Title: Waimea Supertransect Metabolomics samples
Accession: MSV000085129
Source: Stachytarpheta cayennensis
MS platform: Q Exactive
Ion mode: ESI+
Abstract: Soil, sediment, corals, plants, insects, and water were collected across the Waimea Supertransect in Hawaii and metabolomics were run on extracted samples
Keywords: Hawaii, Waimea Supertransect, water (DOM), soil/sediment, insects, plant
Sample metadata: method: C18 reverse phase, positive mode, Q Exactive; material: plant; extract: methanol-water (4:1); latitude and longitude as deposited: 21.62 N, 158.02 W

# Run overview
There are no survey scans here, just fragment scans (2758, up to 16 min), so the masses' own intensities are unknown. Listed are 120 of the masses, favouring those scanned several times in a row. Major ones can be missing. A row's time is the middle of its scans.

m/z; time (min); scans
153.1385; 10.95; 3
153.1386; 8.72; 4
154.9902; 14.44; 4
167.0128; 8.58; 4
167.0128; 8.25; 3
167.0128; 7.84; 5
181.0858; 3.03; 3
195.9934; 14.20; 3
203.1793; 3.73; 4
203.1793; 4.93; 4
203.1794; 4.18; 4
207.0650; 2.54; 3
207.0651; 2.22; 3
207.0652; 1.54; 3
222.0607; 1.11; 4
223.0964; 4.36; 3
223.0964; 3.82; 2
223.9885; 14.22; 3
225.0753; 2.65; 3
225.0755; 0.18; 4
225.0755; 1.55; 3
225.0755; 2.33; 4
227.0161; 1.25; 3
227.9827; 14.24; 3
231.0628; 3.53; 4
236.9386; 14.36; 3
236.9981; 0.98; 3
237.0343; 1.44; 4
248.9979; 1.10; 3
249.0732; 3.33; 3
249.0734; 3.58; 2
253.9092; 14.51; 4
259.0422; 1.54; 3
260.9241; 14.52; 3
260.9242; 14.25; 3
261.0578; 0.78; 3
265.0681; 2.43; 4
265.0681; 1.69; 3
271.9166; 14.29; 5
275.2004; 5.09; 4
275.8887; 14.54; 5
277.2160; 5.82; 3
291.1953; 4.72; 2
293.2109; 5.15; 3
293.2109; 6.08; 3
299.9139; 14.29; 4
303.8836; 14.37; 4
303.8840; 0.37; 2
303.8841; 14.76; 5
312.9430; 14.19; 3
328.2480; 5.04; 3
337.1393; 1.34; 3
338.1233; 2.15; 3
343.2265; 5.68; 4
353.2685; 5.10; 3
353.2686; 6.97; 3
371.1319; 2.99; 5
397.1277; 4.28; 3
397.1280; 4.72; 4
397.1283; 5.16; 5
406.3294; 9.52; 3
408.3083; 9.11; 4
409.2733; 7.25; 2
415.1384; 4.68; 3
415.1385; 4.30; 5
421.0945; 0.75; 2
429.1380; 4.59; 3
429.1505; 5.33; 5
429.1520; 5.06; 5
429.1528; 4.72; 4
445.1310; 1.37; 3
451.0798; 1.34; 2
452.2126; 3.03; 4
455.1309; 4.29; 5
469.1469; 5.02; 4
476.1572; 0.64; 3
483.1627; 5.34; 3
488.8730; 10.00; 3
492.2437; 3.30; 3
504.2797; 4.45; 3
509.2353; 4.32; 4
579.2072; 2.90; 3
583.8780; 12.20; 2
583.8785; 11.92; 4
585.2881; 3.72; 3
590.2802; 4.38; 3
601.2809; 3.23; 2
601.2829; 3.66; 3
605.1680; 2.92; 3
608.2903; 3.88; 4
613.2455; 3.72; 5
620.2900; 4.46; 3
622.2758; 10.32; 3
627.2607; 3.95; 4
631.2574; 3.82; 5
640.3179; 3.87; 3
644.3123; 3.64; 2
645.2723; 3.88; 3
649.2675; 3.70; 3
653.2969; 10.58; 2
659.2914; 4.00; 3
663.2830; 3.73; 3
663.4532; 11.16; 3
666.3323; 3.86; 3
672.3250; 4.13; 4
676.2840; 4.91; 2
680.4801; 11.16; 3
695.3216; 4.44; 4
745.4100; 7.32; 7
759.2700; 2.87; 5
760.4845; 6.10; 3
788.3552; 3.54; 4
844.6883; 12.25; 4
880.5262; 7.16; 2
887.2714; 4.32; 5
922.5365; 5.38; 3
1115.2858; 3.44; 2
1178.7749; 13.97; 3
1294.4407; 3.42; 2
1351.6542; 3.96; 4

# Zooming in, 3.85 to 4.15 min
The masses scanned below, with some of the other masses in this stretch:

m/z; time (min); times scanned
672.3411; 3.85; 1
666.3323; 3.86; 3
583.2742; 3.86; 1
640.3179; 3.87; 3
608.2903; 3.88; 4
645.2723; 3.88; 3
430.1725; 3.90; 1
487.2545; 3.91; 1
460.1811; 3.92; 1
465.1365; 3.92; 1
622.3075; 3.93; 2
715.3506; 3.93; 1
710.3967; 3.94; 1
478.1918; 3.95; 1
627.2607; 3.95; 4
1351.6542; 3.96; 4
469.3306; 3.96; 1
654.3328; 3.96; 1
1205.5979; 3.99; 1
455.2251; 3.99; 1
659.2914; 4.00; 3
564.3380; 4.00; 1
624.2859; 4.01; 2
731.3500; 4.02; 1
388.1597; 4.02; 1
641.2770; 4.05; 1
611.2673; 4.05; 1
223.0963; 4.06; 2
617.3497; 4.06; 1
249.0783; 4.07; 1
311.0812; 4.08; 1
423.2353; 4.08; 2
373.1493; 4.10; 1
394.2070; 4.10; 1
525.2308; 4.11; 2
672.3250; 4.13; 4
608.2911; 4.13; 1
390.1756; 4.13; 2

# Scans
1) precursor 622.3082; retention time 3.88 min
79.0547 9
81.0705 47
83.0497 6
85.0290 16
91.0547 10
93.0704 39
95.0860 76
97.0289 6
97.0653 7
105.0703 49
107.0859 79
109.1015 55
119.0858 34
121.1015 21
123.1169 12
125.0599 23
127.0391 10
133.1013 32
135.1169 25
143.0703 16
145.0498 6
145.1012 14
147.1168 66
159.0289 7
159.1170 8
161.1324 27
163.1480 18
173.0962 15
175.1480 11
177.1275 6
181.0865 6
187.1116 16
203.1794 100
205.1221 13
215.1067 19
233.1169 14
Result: Best ion formula, uncertain: C28H48NO14+. (p = 0.58).
Annotated peaks:
- m/z 79.0547 C6H7+
- m/z 81.0705 C6H9+
- m/z 83.0497 C5H7O+
- m/z 85.0290 C4H5O2+
- m/z 91.0547 C7H7+
- m/z 93.0704 C7H9+
- m/z 95.0860 C7H11+
- m/z 97.0289 C5H5O2+
- m/z 97.0653 C6H9O+
- m/z 105.0703 C8H9+
- m/z 107.0859 C8H11+
- m/z 109.1015 C8H13+
- m/z 119.0858 C9H11+
- m/z 121.1015 C9H13+
- m/z 123.1169 C9H15+
- m/z 125.0599 C7H9O2+
- m/z 127.0391 C6H7O3+
- m/z 133.1013 C10H13+
- m/z 135.1169 C10H15+
- m/z 143.0703 C7H11O3+
- m/z 145.0498 C6H9O4+
- m/z 145.1012 C11H13+
- m/z 147.1168 C11H15+
- m/z 159.0289 C6H7O5+
- m/z 159.1170 C12H15+
- m/z 161.1324 C12H17+
- m/z 163.1480 C12H19+
- m/z 173.0962 C12H13O+
- m/z 175.1480 C13H19+
- m/z 177.1275 C12H17O+
- m/z 181.0865 C10H13O3+
- m/z 187.1116 C13H15O+
- m/z 203.1794 C15H23+
- m/z 205.1221 C13H17O2+
- m/z 215.1067 C14H15O2+
- m/z 233.1169 C14H17O3+

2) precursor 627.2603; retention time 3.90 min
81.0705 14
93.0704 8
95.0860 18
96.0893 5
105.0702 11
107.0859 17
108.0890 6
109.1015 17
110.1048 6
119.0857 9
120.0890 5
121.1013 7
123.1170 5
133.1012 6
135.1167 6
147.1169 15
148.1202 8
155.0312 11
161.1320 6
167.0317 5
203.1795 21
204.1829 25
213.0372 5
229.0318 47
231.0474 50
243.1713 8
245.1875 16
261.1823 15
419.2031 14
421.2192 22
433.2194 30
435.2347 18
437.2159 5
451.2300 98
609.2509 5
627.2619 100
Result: Best ion formula, uncertain: C28H44NaO14+. Another ion of the same compound would help confirm this. (p = 0.56).
Annotated peaks:
- m/z 81.0705 C6H9+
- m/z 93.0704 C7H9+
- m/z 95.0860 C7H11+
- m/z 105.0702 C8H9+
- m/z 107.0859 C8H11+
- m/z 109.1015 C8H13+
- m/z 119.0857 C9H11+
- m/z 121.1013 C9H13+
- m/z 123.1170 C9H15+
- m/z 133.1012 C10H13+
- m/z 135.1167 C10H15+
- m/z 147.1169 C11H15+
- m/z 155.0312 C5H8NaO4+
- m/z 161.1320 C12H17+
- m/z 167.0317 C6H8NaO4+
- m/z 203.1795 C15H23+
- m/z 213.0372 C7H10NaO6+
- m/z 229.0318 C7H10NaO7+
- m/z 231.0474 C7H12NaO7+
- m/z 245.1875 C15H26NaO+
- m/z 261.1823 C15H26NaO2+
- m/z 421.2192 C21H34NaO7+
- m/z 433.2194 C22H34NaO7+
- m/z 435.2347 C22H36NaO7+
- m/z 437.2159 C21H34NaO8+
- m/z 451.2300 C22H36NaO8+
- m/z 609.2509 C28H42NaO13+
- m/z 627.2619 precursor

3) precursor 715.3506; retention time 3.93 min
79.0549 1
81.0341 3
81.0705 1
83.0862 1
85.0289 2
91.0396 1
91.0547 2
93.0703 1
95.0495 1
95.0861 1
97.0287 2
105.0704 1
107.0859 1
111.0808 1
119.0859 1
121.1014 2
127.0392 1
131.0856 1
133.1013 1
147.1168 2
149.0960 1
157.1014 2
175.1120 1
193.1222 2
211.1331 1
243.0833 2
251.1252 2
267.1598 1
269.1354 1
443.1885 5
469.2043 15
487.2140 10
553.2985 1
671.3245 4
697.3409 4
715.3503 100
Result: Best ion formula, uncertain: C33H56NaO15+. (p = 0.59).
Annotated peaks:
- m/z 79.0549 C6H7+
- m/z 81.0341 C5H5O+
- m/z 81.0705 C6H9+
- m/z 83.0862 C6H11+
- m/z 85.0289 C4H5O2+
- m/z 91.0396 C3H7O3+
- m/z 91.0547 C7H7+
- m/z 93.0703 C7H9+
- m/z 95.0495 C6H7O+
- m/z 95.0861 C7H11+
- m/z 97.0287 C5H5O2+
- m/z 105.0704 C8H9+
- m/z 107.0859 C8H11+
- m/z 111.0808 C7H11O+
- m/z 119.0859 C9H11+
- m/z 121.1014 C9H13+
- m/z 127.0392 C6H7O3+
- m/z 131.0856 C10H11+
- m/z 133.1013 C10H13+
- m/z 147.1168 C11H15+
- m/z 149.0960 C10H13O+
- m/z 157.1014 C12H13+
- m/z 175.1120 C12H15O+
- m/z 193.1222 C12H17O2+
- m/z 211.1331 C12H19O3+
- m/z 251.1252 C12H20NaO4+
- m/z 267.1598 C15H23O4+
- m/z 269.1354 C12H22NaO5+
- m/z 443.1885 C19H32NaO10+
- m/z 469.2043 C21H34NaO10+
- m/z 553.2985 C27H46NaO10+
- m/z 671.3245 C31H52NaO14+
- m/z 697.3409 C33H54NaO14+
- m/z 715.3503 precursor

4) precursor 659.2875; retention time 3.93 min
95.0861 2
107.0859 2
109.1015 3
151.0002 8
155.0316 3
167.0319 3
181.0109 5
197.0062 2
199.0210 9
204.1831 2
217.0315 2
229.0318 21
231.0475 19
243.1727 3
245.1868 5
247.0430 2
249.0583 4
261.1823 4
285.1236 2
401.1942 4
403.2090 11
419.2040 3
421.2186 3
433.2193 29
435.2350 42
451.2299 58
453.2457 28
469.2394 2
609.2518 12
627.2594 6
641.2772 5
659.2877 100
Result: Best ion formula, uncertain: C29H48NaO15+. (p = 0.59).
Annotated peaks:
- m/z 109.1015 C8H13+
- m/z 151.0002 C5H4NaO4+
- m/z 155.0316 C5H8NaO4+
- m/z 167.0319 C6H8NaO4+
- m/z 181.0109 C6H6NaO5+
- m/z 199.0210 C6H8NaO6+
- m/z 217.0315 C6H10NaO7+
- m/z 229.0318 C7H10NaO7+
- m/z 231.0475 C7H12NaO7+
- m/z 243.1727 C15H24NaO+
- m/z 249.0583 C7H14NaO8+
- m/z 261.1823 C15H26NaO2+
- m/z 401.1942 C21H30NaO6+
- m/z 403.2090 C21H32NaO6+
- m/z 419.2040 C21H32NaO7+
- m/z 433.2193 C22H34NaO7+
- m/z 435.2350 C22H36NaO7+
- m/z 451.2299 C22H36NaO8+
- m/z 453.2457 C22H38NaO8+
- m/z 641.2772 C29H46NaO14+
- m/z 659.2877 precursor

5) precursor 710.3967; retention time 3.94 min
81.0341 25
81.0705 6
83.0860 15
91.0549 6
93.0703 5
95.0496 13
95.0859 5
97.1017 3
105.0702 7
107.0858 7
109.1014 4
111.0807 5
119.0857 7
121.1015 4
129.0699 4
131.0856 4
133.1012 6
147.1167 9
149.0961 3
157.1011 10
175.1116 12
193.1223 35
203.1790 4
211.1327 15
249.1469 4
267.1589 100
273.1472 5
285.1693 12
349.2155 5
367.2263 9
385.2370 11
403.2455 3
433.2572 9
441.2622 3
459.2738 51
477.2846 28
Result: Small ions: 157.1011 C12H13+, 147.1167 C11H15+, 133.1012 C10H13+, 119.0857 C9H11+, 107.0858 C8H11+, 105.0702 C8H9+, 95.0496 C6H7O+, 91.0549 C7H7+, 83.0860 C6H11+, 81.0705 C6H9+, 81.0341 C5H5O+. No confident formula. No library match.

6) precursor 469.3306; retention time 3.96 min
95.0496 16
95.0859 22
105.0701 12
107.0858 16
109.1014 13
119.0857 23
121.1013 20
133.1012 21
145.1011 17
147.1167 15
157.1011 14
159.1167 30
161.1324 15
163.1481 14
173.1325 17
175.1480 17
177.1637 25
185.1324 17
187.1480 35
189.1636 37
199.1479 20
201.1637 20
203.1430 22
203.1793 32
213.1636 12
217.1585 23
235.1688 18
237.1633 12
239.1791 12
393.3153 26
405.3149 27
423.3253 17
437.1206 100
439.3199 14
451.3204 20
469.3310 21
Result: Composition C30H45O4+; not identified further. (p = 1.00).
Annotated peaks:
- m/z 95.0496 C6H7O+
- m/z 95.0859 C7H11+
- m/z 105.0701 C8H9+
- m/z 107.0858 C8H11+
- m/z 109.1014 C8H13+
- m/z 119.0857 C9H11+
- m/z 121.1013 C9H13+
- m/z 133.1012 C10H13+
- m/z 145.1011 C11H13+
- m/z 147.1167 C11H15+
- m/z 157.1011 C12H13+
- m/z 159.1167 C12H15+
- m/z 161.1324 C12H17+
- m/z 163.1481 C12H19+
- m/z 173.1325 C13H17+
- m/z 175.1480 C13H19+
- m/z 177.1637 C13H21+
- m/z 185.1324 C14H17+
- m/z 187.1480 C14H19+
- m/z 189.1636 C14H21+
- m/z 199.1479 C15H19+
- m/z 201.1637 C15H21+
- m/z 203.1430 C14H19O+
- m/z 203.1793 C15H23+
- m/z 213.1636 C16H21+
- m/z 217.1585 C15H21O+
- m/z 235.1688 C15H23O2+
- m/z 237.1633 C18H21+
- m/z 239.1791 C18H23+
- m/z 393.3153 C28H41O+
- m/z 405.3149 C29H41O+
- m/z 423.3253 C29H43O2+
- m/z 439.3199 C29H43O3+
- m/z 451.3204 C30H43O3+
- m/z 469.3310 precursor

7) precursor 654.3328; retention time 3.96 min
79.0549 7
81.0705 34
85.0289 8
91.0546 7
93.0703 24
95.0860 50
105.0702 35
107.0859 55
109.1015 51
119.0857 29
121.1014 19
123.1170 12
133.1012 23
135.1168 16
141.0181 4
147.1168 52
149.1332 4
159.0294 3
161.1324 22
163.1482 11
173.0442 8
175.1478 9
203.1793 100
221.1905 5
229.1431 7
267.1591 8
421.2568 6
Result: Ion C29H52NO15+, likely [M+NH4]+ of C29H48O15; structure open. (p = 0.78).
Annotated peaks:
- m/z 79.0549 C6H7+
- m/z 81.0705 C6H9+
- m/z 85.0289 C4H5O2+
- m/z 91.0546 C7H7+
- m/z 93.0703 C7H9+
- m/z 95.0860 C7H11+
- m/z 105.0702 C8H9+
- m/z 107.0859 C8H11+
- m/z 109.1015 C8H13+
- m/z 119.0857 C9H11+
- m/z 121.1014 C9H13+
- m/z 123.1170 C9H15+
- m/z 133.1012 C10H13+
- m/z 135.1168 C10H15+
- m/z 141.0181 C6H5O4+
- m/z 147.1168 C11H15+
- m/z 161.1324 C12H17+
- m/z 163.1482 C12H19+
- m/z 173.0442 C7H9O5+
- m/z 175.1478 C13H19+
- m/z 203.1793 C15H23+
- m/z 221.1905 C15H25O+
- m/z 229.1431 C12H21O4+
- m/z 267.1591 C15H23O4+

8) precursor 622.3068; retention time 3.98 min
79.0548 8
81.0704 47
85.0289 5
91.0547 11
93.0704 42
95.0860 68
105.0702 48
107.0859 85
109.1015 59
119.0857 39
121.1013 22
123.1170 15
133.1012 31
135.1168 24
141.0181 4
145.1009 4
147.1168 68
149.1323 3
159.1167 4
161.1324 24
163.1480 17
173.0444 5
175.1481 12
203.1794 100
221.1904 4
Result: Best ion formula, uncertain: C28H48NO14+. (p = 0.58).
Annotated peaks:
- m/z 79.0548 C6H7+
- m/z 81.0704 C6H9+
- m/z 85.0289 C4H5O2+
- m/z 91.0547 C7H7+
- m/z 93.0704 C7H9+
- m/z 95.0860 C7H11+
- m/z 105.0702 C8H9+
- m/z 107.0859 C8H11+
- m/z 109.1015 C8H13+
- m/z 119.0857 C9H11+
- m/z 121.1013 C9H13+
- m/z 123.1170 C9H15+
- m/z 133.1012 C10H13+
- m/z 135.1168 C10H15+
- m/z 147.1168 C11H15+
- m/z 159.1167 C12H15+
- m/z 161.1324 C12H17+
- m/z 163.1480 C12H19+
- m/z 173.0444 C7H9O5+
- m/z 175.1481 C13H19+
- m/z 203.1794 C15H23+

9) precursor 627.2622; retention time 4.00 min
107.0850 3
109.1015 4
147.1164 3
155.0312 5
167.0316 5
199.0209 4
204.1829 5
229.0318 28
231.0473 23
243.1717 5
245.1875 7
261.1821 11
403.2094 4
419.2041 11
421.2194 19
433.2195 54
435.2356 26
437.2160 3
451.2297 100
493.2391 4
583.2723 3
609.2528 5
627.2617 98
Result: Best ion formula, uncertain: C28H44NaO14+. Another ion of the same compound would help confirm this. (p = 0.56).
Annotated peaks:
- m/z 155.0312 C5H8NaO4+
- m/z 167.0316 C6H8NaO4+
- m/z 199.0209 C6H8NaO6+
- m/z 229.0318 C7H10NaO7+
- m/z 231.0473 C7H12NaO7+
- m/z 243.1717 C15H24NaO+
- m/z 245.1875 C15H26NaO+
- m/z 261.1821 C15H26NaO2+
- m/z 419.2041 C21H32NaO7+
- m/z 421.2194 C21H34NaO7+
- m/z 433.2195 C22H34NaO7+
- m/z 435.2356 C22H36NaO7+
- m/z 451.2297 C22H36NaO8+
- m/z 609.2528 C28H42NaO13+
- m/z 627.2617 precursor

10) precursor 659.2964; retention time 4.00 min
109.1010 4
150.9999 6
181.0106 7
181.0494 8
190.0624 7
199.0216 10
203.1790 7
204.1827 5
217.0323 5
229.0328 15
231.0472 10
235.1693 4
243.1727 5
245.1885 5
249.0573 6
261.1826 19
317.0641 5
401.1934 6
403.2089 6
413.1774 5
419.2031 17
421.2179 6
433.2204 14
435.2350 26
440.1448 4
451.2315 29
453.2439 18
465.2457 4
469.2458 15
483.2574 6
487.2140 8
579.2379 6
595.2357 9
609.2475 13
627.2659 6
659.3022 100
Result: Small ions: 109.1010 C8H13+. No confident formula. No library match.

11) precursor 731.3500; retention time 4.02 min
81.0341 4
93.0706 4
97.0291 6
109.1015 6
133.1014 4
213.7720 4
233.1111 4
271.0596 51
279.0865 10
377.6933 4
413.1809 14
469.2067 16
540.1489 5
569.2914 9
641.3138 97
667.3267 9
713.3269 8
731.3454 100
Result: Small ions: 109.1015 C8H13+, 97.0291 C5H5O2+. Ranked ion formulas (unconfirmed): C39H52N2NaO10+ 0.11. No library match.

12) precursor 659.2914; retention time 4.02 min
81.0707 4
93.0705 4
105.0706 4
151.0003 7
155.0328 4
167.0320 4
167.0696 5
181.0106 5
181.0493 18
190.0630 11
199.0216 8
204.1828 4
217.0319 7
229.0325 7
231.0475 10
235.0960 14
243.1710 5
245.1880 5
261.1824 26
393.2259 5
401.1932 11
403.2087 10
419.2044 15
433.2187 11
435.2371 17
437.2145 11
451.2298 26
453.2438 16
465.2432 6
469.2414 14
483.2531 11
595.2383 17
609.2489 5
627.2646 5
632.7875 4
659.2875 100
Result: Small ions: 105.0706 C8H9+, 93.0705 C7H9+. No confident formula. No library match.

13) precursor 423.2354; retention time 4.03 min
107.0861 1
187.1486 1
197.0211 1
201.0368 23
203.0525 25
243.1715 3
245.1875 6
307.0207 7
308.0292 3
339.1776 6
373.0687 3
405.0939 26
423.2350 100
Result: Ion C21H36NaO7+, likely [M+Na]+ of C21H36O7; structure open. (p = 0.94).
Annotated peaks:
- m/z 187.1486 C14H19+
- m/z 201.0368 C6H10NaO6+
- m/z 203.0525 C6H12NaO6+
- m/z 243.1715 C15H24NaO+
- m/z 245.1875 C15H26NaO+
- m/z 339.1776 C16H28NaO6+
- m/z 423.2350 precursor

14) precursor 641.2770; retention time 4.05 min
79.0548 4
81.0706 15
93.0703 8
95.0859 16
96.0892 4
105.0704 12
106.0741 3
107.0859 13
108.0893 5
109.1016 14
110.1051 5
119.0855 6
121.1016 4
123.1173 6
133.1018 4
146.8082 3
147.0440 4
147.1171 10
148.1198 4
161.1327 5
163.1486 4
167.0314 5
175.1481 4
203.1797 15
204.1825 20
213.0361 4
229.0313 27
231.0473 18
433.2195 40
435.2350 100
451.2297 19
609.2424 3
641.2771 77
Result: Best ion formula, uncertain: C29H46NaO14+. (p = 0.50).
Annotated peaks:
- m/z 81.0706 C6H9+
- m/z 93.0703 C7H9+
- m/z 95.0859 C7H11+
- m/z 105.0704 C8H9+
- m/z 107.0859 C8H11+
- m/z 109.1016 C8H13+
- m/z 119.0855 C9H11+
- m/z 121.1016 C9H13+
- m/z 123.1173 C9H15+
- m/z 133.1018 C10H13+
- m/z 147.1171 C11H15+
- m/z 161.1327 C12H17+
- m/z 163.1486 C12H19+
- m/z 167.0314 C6H8NaO4+
- m/z 203.1797 C15H23+
- m/z 229.0313 C7H10NaO7+
- m/z 231.0473 C7H12NaO7+
- m/z 433.2195 C22H34NaO7+
- m/z 435.2350 C22H36NaO7+
- m/z 451.2297 C22H36NaO8+
- m/z 641.2771 precursor

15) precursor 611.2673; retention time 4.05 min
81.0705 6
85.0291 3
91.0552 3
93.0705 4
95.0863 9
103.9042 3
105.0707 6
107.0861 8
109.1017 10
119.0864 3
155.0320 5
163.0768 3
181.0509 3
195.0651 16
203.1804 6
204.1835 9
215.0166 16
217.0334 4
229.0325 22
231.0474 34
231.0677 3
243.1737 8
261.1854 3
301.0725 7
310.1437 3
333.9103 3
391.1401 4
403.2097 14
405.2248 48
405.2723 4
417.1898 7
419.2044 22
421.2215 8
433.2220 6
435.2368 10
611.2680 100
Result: Losses from the precursor: C6H8O6 to 435.2368. Small ions: 109.1017 C8H13+, 107.0861 C8H11+, 93.0705 C7H9+, 85.0291 C4H5O2+, 81.0705 C6H9+. No confident formula. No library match.

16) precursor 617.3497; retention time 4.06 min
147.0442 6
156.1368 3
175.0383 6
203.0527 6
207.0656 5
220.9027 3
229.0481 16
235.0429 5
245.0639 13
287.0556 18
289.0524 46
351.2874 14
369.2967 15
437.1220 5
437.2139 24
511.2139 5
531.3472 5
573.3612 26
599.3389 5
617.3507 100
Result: Best ion formula, uncertain: C29H54NaO12+.

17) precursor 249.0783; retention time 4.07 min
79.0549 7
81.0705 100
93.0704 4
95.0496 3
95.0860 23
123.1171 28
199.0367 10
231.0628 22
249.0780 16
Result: Small ions: 123.1171 C9H15+, 95.0860 C7H11+, 81.0705 C6H9+, 79.0549 C6H7+. Ranked ion formulas (unconfirmed): C10H17O5S+ 0.33; C13H14ClN2O+ 0.21. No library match.

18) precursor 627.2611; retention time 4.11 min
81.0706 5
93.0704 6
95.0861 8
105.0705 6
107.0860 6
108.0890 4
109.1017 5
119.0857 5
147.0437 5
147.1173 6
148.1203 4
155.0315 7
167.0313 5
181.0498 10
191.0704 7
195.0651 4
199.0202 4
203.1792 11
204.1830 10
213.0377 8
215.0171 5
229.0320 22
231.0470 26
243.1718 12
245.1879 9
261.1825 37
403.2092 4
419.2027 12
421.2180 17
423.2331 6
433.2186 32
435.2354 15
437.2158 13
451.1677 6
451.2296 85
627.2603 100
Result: Losses from the precursor: C6H8O6 to 451.2296. Small ions: 147.1173 C11H15+, 119.0857 C9H11+, 109.1017 C8H13+, 107.0860 C8H11+, 105.0705 C8H9+, 95.0861 C7H11+, 93.0704 C7H9+, 81.0706 C6H9+. No confident formula. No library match.

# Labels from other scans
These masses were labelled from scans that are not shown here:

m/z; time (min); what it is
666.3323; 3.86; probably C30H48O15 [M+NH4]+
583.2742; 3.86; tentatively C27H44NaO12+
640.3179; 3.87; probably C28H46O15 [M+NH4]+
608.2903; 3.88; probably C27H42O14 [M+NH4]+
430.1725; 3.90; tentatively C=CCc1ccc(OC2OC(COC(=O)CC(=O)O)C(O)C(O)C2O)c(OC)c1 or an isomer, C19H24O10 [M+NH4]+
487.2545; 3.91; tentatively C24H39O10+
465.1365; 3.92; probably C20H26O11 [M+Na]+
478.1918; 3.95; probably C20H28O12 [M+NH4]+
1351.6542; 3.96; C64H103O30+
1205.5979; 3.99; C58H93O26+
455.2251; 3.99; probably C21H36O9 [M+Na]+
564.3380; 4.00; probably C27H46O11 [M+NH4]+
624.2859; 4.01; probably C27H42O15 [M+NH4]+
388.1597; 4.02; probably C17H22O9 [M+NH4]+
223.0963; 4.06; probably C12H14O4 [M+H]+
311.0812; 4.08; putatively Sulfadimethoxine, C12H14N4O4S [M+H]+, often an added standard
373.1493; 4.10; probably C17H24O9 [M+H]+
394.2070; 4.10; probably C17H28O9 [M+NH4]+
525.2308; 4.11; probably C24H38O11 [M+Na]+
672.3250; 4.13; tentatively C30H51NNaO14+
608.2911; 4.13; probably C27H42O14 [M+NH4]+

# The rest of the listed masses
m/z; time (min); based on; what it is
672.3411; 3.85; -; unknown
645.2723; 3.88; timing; probably [M+Na]+ of the molecule that gives 640.3179 (C28H46O15)
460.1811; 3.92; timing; probably [M+NH4]+ of the molecule that gives 465.1365 (C20H26O11)
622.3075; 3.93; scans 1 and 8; tentatively C28H48NO14+
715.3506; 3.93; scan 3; tentatively C33H56NaO15+
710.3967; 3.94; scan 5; unknown
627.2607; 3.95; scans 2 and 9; tentatively C28H44NaO14+
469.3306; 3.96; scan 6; C30H45O4+
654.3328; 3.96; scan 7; probably C29H48O15 [M+NH4]+
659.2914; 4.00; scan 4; tentatively C29H48NaO15+
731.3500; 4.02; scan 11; unknown
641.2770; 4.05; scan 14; tentatively C29H46NaO14+
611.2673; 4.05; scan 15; unknown
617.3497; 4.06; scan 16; tentatively C29H54NaO12+
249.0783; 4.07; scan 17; unknown
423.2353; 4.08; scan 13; probably C21H36O7 [M+Na]+
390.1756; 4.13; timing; probably [M+NH4]+ of the molecule that gives 373.1493 (C17H24O9)

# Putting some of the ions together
- At 3.87 min, 2 masses probably come from one molecule, C28H46O15: 640.3179 [M+NH4]+ and 645.2723 [M+Na]+.
- At 3.92 min, 2 masses probably come from one molecule, C20H26O11: 465.1365 [M+Na]+ and 460.1811 [M+NH4]+.
- At 4.10 min, 2 masses probably come from one molecule, C17H24O9: 373.1493 [M+H]+ and 390.1756 [M+NH4]+.